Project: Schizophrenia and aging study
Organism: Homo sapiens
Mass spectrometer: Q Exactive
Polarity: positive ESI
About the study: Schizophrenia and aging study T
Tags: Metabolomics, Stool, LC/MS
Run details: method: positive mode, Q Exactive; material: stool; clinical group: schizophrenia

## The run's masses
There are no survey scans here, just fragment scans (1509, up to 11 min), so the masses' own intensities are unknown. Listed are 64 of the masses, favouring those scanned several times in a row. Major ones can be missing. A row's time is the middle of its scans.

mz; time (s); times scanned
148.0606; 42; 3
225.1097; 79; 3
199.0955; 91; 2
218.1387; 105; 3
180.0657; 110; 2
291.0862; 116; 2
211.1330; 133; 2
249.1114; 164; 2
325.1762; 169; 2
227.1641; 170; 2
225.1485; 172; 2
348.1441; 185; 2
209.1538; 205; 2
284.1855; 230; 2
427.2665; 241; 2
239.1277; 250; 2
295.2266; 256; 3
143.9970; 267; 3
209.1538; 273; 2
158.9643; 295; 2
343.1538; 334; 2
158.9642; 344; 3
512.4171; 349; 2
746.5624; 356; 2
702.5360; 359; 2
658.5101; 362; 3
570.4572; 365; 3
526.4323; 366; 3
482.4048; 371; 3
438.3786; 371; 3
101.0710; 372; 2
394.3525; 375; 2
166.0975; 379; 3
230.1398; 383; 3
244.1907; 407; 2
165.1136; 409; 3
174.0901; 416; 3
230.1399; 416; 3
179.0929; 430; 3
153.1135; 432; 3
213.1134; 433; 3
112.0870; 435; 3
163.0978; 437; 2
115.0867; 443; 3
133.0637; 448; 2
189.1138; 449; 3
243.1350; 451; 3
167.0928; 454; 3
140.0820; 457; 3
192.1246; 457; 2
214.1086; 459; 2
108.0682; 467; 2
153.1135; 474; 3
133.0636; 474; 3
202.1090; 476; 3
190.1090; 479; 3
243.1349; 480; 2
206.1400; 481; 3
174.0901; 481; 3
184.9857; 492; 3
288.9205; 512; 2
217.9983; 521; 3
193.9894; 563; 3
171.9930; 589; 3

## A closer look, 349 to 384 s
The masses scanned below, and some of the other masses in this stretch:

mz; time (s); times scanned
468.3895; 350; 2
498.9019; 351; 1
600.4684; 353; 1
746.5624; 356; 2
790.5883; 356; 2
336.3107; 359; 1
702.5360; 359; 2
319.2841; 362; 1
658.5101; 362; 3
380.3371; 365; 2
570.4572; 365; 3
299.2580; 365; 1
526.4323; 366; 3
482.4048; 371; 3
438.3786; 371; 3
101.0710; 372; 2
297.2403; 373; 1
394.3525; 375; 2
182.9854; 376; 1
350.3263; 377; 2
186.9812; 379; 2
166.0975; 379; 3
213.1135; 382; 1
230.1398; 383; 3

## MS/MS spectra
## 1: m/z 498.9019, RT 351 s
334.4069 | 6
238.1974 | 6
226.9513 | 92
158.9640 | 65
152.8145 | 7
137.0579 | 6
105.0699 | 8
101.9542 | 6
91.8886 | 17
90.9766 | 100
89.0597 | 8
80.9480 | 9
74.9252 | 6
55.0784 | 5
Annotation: Reads as salt cluster ion. Confidence 0.96.

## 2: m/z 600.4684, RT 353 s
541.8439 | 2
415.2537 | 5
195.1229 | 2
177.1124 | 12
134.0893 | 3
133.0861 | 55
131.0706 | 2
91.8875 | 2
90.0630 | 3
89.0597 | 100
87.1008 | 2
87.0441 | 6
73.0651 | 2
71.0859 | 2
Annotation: [M+NH4]+ of C30H62O10; probably Polidocanol, CCCCCCCCCCCCOCCOCCOCCOCCOCCOCCOCCOCCOCCO or a near isomer. Confidence 0.84.
Fragment ions: 87.0441 C4H7O2+; 89.0597 C4H9O2+; 133.0861 C6H13O3+; 177.1124 C8H17O4+; 415.2537 C18H39O10+ (loss of C12H27N)

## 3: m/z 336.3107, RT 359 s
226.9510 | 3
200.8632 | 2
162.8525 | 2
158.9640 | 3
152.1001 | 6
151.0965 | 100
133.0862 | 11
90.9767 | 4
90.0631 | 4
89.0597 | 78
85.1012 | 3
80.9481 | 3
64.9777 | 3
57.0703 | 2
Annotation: [M+NH4]+ of C18H38O4; probably Triethylene Glycol Monododecyl Ether, CCCCCCCCCCCCOCCOCCOCCO or a near isomer. Confidence 0.78.
Fragment ions: 151.0965 C6H15O4+ (loss of C12H27N)

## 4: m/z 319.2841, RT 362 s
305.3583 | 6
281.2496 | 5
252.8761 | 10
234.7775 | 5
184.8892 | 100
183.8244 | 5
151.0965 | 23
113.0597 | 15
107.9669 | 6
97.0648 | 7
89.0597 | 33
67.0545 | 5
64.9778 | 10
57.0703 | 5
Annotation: Elutes with scan 3, and together they fit one molecule, C18H38O4, as [M+NH4]+ there and [M+H]+ here. The ion is then C18H39O4+.

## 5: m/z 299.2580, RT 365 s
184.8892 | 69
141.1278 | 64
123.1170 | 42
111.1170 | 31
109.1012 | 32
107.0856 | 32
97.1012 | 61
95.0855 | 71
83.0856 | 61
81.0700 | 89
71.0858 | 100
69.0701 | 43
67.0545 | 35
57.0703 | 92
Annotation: C18H35O3+; most likely C18H34O3 as [M+H]+. No structure assigned. Confidence 0.81.
Structure candidates for C18H34O3 [M+H]+, most likely first: 9-Oxooctadecanoic acid, CCCCCCCCCC(=O)CCCCCCCC(=O)O (0.46); 10-Oxooctadecanoic acid, CCCCCCCCC(=O)CCCCCCCCC(=O)O (0.05); FA 18:1+1O, CCCCCCCCC1OC1CCCCCCCC(=O)O (0.04); something else (0.45)
Fragment ions: 57.0703 C4H9+; 67.0545 C5H7+; 69.0701 C5H9+; 71.0858 C5H11+; 81.0700 C6H9+; 83.0856 C6H11+; 95.0855 C7H11+; 97.1012 C7H13+; 107.0856 C8H11+; 109.1012 C8H13+ (loss of C10H22O3); 111.1170 C8H15+ (loss of C10H20O3); 123.1170 C9H15+ (loss of C9H20O3); 141.1278 C9H17O+ (loss of C9H18O2)

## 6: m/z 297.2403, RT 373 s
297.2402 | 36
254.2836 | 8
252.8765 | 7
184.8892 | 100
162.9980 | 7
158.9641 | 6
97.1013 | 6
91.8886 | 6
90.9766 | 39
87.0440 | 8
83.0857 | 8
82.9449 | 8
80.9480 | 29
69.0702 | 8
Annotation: Best ion formula, uncertain: C16H34NaO3+. Another ion of the same compound would help confirm this. Some main peaks are unassigned, so the spectrum may be mixed.

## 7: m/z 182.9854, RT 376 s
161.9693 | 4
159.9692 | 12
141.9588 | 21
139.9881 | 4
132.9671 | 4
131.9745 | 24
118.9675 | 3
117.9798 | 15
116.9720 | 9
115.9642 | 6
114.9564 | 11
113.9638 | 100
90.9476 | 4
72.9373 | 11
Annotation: Reads as inorganic or metal-containing ion. Confidence 0.80.

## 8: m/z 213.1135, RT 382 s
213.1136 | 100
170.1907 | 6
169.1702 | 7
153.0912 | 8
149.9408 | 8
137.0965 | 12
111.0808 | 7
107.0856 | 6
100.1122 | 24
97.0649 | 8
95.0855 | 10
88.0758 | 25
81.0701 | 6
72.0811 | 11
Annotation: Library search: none. Formula: undetermined. By mass alone: 153.0912 C9H13O2+, 137.0965 C9H13O+, 111.0808 C7H11O+, 107.0856 C8H11+, 100.1122 C6H14N+, 97.0649 C6H9O+, 95.0855 C7H11+, 81.0701 C6H9+, 72.0811 C4H10N+.

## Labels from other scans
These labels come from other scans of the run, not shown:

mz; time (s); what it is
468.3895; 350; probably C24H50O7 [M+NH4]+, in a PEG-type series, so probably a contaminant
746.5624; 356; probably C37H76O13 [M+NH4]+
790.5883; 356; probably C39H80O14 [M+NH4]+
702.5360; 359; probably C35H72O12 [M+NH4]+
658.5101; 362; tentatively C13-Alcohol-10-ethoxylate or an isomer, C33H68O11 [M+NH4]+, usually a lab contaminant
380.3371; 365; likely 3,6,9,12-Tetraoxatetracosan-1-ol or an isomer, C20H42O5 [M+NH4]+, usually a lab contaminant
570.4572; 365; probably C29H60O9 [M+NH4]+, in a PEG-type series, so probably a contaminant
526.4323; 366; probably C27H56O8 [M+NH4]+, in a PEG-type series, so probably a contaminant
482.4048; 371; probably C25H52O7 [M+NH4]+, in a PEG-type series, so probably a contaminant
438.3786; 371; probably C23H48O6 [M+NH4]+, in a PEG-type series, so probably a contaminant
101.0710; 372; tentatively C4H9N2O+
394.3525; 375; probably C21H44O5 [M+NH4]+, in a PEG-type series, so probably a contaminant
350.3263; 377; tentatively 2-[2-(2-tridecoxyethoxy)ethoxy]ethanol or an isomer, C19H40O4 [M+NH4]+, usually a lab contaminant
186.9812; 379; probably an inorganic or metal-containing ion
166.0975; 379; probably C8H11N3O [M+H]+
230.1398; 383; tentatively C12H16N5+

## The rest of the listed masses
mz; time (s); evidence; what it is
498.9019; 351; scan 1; probably a salt cluster ion
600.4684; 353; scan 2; likely Polidocanol or an isomer, C30H62O10 [M+NH4]+, usually a lab contaminant
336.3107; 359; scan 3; likely Triethylene Glycol Monododecyl Ether or an isomer, C18H38O4 [M+NH4]+, usually a lab contaminant
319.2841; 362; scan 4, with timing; probably [M+H]+ of the molecule that gives 336.3107 (likely Triethylene Glycol Monododecyl Ether or an isomer), usually a lab contaminant
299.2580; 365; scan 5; probably C18H34O3 [M+H]+
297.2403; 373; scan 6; tentatively C16H34NaO3+ (the spectrum may be mixed)
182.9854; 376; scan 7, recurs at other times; probably an inorganic or metal-containing ion (perhaps background, or a peak's tail)
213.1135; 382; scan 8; unassigned

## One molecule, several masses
- At 359 s, 2 masses probably come from one molecule, likely Triethylene Glycol Monododecyl Ether or an isomer (C18H38O4), usually a lab contaminant: 336.3107 [M+NH4]+ and 319.2841 [M+H]+.